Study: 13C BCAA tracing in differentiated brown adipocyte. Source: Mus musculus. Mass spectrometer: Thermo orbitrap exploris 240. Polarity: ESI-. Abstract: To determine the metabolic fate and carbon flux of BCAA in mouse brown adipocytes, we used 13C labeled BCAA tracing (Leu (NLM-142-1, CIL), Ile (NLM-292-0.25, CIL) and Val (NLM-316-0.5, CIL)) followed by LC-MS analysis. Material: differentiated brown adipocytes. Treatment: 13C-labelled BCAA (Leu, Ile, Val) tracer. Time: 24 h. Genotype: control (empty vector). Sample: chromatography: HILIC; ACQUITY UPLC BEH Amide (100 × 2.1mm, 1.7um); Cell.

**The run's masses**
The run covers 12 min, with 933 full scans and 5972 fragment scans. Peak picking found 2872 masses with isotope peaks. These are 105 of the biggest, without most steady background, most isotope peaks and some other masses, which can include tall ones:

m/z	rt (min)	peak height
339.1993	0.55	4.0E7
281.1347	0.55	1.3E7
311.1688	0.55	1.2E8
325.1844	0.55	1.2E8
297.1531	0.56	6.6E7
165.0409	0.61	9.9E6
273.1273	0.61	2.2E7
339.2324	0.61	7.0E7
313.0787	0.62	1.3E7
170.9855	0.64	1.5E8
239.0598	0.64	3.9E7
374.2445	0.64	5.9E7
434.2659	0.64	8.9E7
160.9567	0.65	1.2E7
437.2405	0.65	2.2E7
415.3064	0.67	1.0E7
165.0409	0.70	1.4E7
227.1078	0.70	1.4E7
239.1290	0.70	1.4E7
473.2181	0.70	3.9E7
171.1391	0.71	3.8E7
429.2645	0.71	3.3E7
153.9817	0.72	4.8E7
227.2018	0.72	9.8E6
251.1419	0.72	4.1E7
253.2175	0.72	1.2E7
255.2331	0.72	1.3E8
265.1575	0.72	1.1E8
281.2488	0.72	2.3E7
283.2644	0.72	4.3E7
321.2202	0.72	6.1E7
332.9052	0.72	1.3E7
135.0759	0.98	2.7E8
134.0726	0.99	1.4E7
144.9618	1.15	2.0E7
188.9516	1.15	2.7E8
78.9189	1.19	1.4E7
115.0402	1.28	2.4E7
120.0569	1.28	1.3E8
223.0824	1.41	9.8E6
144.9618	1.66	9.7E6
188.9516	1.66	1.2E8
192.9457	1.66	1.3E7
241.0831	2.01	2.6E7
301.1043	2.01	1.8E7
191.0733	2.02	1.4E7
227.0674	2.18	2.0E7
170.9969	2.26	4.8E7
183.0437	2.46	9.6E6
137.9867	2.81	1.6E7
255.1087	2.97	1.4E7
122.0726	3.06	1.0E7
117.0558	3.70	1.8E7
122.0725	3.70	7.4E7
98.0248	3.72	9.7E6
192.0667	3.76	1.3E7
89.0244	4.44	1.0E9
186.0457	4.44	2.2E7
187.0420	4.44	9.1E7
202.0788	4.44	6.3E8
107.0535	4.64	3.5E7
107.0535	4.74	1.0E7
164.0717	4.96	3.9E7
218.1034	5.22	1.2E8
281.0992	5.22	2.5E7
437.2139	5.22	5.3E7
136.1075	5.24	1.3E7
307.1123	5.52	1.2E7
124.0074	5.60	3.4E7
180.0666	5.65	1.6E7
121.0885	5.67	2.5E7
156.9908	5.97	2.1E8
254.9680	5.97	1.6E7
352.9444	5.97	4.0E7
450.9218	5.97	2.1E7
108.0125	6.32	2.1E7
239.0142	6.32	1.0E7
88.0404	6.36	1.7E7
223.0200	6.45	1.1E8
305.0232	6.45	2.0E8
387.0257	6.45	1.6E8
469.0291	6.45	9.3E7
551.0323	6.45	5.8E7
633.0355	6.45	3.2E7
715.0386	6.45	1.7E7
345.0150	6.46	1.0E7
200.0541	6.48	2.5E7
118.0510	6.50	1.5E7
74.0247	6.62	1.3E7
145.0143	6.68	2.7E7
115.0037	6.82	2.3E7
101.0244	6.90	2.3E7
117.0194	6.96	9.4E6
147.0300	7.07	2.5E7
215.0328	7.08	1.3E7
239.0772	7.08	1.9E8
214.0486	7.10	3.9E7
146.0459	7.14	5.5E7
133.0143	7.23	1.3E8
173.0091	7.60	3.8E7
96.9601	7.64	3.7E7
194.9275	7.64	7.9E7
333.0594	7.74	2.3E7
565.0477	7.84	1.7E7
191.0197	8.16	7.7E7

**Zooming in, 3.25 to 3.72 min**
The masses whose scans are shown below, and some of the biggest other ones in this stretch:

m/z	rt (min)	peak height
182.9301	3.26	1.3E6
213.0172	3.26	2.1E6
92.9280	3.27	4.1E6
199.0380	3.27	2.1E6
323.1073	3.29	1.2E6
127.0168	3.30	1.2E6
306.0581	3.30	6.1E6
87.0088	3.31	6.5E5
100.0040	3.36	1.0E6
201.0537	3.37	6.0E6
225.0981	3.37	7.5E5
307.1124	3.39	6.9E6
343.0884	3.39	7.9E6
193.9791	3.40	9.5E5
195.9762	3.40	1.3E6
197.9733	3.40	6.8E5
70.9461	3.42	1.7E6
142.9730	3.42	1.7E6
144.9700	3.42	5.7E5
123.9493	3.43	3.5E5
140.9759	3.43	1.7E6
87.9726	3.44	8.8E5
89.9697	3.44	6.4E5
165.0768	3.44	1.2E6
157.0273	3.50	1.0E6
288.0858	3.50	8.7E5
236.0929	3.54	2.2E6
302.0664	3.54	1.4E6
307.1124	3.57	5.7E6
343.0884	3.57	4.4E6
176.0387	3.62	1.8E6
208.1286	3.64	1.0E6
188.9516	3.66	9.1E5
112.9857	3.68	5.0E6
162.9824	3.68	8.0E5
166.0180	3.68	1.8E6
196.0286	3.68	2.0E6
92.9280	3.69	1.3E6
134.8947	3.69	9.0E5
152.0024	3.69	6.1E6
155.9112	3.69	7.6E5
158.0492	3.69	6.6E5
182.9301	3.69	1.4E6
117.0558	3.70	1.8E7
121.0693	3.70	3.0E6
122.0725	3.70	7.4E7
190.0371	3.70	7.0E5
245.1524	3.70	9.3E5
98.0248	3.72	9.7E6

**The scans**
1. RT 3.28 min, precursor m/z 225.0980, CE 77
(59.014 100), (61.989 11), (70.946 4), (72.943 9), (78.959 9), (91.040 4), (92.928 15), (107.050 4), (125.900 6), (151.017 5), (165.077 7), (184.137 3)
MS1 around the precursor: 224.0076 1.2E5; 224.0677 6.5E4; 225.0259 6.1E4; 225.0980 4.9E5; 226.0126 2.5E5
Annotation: Ion formula C8H17O7-; adduct and structure open.
Peak assignments: 59.014: C2H3O2-; 107.050: C7H7O-; 165.077: C6H13O5- loss of C2H4O2

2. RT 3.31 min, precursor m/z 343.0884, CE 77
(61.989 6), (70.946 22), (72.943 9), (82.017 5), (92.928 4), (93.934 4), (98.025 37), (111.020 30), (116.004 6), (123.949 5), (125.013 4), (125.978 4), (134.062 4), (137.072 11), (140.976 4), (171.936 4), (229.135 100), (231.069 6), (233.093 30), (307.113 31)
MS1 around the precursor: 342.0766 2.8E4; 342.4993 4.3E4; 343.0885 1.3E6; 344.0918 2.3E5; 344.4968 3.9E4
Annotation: Likely benzylpenilloic acid, CC1(C)SC(CNC(=O)Cc2ccccc2)NC1C(=O)O (C15H20N2O3S, [M+Cl]-). Another ion of the same compound would help confirm this.
Peak assignments: 98.025: C4H4NO2-; 111.020: C4H3N2O2-; 134.062: C8H8NO-; 137.072: C7H9N2O-; 229.135: C14H17N2O-; 231.069: C13H12ClN2-; 233.093: C12H13N2O3-; 307.113: C15H19N2O3S- loss of HCl

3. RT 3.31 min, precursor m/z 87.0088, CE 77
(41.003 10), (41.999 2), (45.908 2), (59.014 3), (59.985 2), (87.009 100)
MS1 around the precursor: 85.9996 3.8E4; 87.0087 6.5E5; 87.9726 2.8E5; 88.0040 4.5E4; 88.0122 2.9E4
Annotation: Ion formula C3H3O3-; adduct and structure open.
Peak assignments: 41.003: C2HO- loss of CH2O2; 59.014: C2H3O2- loss of CO; 87.009: precursor

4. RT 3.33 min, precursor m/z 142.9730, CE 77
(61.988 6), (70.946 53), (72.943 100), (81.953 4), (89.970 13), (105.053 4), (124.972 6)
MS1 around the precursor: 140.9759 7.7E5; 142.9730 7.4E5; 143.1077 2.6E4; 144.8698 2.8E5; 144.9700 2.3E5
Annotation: Reads as inorganic or metal-containing ion.

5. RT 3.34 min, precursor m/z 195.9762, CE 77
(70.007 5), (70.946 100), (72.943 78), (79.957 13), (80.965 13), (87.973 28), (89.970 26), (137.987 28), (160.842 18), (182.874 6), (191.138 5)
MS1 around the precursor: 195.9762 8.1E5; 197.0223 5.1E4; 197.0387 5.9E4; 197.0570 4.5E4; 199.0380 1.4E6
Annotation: Reads as inorganic or metal-containing ion.

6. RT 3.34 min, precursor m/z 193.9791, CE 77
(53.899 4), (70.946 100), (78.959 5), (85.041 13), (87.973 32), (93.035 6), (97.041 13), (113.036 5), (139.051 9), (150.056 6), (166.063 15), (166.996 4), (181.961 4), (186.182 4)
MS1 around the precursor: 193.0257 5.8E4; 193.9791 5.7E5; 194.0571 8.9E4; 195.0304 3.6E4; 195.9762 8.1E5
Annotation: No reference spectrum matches. Formula: undetermined.

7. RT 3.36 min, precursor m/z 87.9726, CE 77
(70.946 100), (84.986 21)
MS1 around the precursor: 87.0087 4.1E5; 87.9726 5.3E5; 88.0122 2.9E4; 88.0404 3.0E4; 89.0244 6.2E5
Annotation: Reads as inorganic or metal-containing ion. This scan alone may not settle the call.

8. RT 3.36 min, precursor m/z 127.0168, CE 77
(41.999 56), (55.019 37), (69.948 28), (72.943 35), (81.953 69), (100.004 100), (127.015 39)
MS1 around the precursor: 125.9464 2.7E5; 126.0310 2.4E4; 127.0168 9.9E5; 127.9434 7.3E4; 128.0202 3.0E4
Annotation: C4H3N2O3-; most likely C4H4N2O3 as [M-H]-. No structure assigned.
Peak assignments: 41.999: CNO- loss of C3H3NO2; 55.019: C3H3O- loss of CN2O2; 100.004: C3H2NO3- loss of HCN; 127.015: precursor

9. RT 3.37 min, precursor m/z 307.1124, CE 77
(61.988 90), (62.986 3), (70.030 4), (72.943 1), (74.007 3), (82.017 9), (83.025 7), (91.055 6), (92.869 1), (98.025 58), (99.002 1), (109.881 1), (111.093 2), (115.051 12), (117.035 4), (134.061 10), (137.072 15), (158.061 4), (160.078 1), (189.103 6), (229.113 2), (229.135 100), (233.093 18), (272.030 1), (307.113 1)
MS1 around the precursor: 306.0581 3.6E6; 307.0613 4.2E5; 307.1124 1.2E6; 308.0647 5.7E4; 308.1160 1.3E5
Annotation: Appears at about the same time as scan 2, and together they fit one molecule, C15H20N2O3S, as [M+Cl]- there and [M-H]- here. So this ion is probably C15H19N2O3S-.
Peak assignments: 70.030: C3H4NO-; 83.025: C3H3N2O-; 91.055: C7H7-; 98.025: C4H4NO2-; 115.051: C4H7N2O2-; 117.035: C8H5O-; 134.061: C8H8NO-; 137.072: C7H9N2O-; 158.061: C10H8NO-; 189.103: C11H13N2O-; 229.135: C14H17N2O- loss of CH2O2S; 233.093: C12H13N2O3- loss of C3H6S; 307.113: precursor

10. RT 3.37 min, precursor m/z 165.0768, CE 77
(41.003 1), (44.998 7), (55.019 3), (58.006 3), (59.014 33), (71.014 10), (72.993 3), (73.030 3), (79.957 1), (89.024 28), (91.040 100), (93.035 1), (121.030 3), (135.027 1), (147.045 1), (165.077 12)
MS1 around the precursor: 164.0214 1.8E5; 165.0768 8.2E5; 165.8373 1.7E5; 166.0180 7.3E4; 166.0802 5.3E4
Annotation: Ion formula C6H13O5-; adduct and structure open.
Peak assignments: 44.998: CHO2-; 59.014: C2H3O2-; 71.014: C3H3O2-; 89.024: C3H5O3- loss of C3H8O2; 91.040: C3H7O3- loss of C3H6O2; 165.077: precursor

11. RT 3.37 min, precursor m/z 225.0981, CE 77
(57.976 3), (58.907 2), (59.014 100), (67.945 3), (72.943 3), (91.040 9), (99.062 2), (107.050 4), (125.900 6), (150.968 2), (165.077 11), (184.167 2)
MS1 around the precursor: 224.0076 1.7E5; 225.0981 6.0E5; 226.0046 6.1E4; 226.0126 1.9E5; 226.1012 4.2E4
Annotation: C8H17O7-; most likely C6H14O5 as [M+CH3COO]-. No structure assigned.
Peak assignments: 59.014: C2H3O2-; 91.040: C3H7O3-; 107.050: C7H7O-; 165.077: C6H13O5- loss of C2H4O2
Possible structures for C6H14O5 [M+CH3COO]- (probability): 0.44 Diglycerol, OCC(O)COCC(O)CO; 0.08 2-(2,3-dihydroxypropoxy)propane-1,3-diol, OCC(O)COC(CO)CO; 0.03 2-(1,3-dihydroxypropan-2-yloxy)propane-1,3-diol, OCC(CO)OC(CO)CO; 0.45 other

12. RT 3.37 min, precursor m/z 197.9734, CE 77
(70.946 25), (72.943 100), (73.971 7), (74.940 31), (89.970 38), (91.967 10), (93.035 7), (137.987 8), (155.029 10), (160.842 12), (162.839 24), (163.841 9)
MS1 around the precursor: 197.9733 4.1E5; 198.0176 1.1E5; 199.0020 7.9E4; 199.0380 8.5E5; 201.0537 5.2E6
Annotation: Reads as inorganic or metal-containing ion.

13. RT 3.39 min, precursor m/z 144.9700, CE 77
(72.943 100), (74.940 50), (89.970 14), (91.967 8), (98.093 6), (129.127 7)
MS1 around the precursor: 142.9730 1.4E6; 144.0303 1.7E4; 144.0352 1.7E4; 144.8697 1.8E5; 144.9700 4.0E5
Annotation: Reads as inorganic or metal-containing ion.

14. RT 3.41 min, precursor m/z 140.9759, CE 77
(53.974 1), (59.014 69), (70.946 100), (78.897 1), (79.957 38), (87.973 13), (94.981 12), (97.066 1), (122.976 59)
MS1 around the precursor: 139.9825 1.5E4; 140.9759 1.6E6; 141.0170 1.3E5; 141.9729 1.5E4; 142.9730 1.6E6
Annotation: Reads as inorganic or metal-containing ion.

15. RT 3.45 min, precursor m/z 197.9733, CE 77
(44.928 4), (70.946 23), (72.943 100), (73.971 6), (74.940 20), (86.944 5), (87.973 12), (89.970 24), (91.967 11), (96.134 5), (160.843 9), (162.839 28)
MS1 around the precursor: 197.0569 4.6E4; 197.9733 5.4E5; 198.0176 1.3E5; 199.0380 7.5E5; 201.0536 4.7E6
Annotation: Reads as inorganic or metal-containing ion.

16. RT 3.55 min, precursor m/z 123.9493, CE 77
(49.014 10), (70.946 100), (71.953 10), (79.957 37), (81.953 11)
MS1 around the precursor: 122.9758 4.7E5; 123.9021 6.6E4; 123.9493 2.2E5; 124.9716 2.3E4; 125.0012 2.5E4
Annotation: Reads as inorganic or metal-containing ion.

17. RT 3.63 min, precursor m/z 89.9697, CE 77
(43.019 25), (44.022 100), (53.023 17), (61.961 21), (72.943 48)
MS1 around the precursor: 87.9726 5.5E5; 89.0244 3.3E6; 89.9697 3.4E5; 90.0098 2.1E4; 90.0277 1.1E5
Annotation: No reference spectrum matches. Formula: undetermined. Precursor loses NH3 to 72.943.

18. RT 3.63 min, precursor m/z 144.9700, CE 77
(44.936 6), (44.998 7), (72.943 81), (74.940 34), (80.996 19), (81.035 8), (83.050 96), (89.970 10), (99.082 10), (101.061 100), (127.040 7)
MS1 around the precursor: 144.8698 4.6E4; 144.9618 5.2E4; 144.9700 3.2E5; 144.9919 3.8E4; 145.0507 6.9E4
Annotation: Reads as inorganic or metal-containing ion. This scan alone may not settle the call.

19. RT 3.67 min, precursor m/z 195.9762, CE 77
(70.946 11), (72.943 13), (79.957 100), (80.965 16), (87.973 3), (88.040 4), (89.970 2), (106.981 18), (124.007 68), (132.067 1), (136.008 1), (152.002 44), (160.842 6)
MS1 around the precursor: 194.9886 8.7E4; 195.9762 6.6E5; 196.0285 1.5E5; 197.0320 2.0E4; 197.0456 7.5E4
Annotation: Reads as inorganic or metal-containing ion.

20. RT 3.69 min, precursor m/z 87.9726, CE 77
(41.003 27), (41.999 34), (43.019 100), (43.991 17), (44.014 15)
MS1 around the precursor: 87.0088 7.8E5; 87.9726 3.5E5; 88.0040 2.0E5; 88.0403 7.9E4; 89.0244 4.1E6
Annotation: Reads as inorganic or metal-containing ion. This scan alone may not settle the call.

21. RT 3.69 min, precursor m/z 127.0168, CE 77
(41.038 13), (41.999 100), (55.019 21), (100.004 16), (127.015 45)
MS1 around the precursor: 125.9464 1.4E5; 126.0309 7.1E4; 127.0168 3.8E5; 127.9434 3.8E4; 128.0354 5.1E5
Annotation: C4H3N2O3-; most likely C4H4N2O3 as [M-H]-. No structure assigned.
Peak assignments: 41.999: CNO- loss of C3H3NO2; 55.019: C3H3O- loss of CN2O2; 100.004: C3H2NO3- loss of HCN; 127.015: precursor

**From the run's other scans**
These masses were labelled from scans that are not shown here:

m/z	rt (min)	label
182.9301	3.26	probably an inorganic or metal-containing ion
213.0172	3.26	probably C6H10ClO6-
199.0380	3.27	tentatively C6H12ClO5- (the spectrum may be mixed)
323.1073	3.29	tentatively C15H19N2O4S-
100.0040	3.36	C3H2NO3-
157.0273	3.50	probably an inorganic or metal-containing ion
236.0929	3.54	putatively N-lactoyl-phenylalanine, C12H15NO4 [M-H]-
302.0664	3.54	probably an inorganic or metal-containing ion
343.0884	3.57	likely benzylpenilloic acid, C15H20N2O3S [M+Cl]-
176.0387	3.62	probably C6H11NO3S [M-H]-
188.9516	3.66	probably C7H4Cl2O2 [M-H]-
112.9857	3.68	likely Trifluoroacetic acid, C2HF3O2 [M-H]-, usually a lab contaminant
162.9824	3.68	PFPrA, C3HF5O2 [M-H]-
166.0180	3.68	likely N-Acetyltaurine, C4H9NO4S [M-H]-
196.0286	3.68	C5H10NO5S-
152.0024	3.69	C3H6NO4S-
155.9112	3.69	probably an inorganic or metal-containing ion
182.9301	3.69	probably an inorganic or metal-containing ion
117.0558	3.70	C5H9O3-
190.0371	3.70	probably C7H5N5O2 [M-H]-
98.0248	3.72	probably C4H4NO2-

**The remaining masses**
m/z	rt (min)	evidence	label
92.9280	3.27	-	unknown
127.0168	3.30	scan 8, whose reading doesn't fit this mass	unknown
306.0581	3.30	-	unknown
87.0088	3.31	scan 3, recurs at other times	C3H3O3- (perhaps background, or a peak's tail)
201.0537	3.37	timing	probably [M+Cl]- of the molecule that gives 225.0981 (C6H14O5)
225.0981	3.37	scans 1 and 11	probably C6H14O5 [M+CH3COO]-
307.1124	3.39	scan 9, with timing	probably [M-H]- of the molecule that gives 343.0884 (likely benzylpenilloic acid)
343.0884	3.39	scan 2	likely benzylpenilloic acid, C15H20N2O3S [M+Cl]-
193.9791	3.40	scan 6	unknown
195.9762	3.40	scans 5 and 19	probably an inorganic or metal-containing ion
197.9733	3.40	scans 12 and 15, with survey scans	probably an isotope peak of 195.9762
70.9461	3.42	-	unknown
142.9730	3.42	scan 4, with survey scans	probably an isotope peak of 140.9759
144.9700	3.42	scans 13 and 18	probably an inorganic or metal-containing ion
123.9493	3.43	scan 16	probably an inorganic or metal-containing ion
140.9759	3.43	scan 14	probably an inorganic or metal-containing ion
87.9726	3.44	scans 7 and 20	probably an inorganic or metal-containing ion
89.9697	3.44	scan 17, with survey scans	probably an isotope peak of 87.9726
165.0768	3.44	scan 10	C6H13O5-
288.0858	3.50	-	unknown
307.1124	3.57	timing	probably [M-H]- of the molecule that gives 343.0884 (likely benzylpenilloic acid)
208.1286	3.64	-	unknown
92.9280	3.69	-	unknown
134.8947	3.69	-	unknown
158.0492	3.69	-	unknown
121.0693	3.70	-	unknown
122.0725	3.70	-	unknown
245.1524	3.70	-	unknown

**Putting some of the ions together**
- At 3.37 min, 2 masses probably come from one molecule, C6H14O5: 225.0981 [M+CH3COO]- and 201.0537 [M+Cl]-.
- At 3.39 min, 2 masses probably come from one molecule, likely benzylpenilloic acid (C15H20N2O3S): 343.0884 [M+Cl]- and 307.1124 [M-H]-.
- At 3.57 min, 2 masses probably come from one molecule, likely benzylpenilloic acid (C15H20N2O3S): 343.0884 [M+Cl]- and 307.1124 [M-H]-.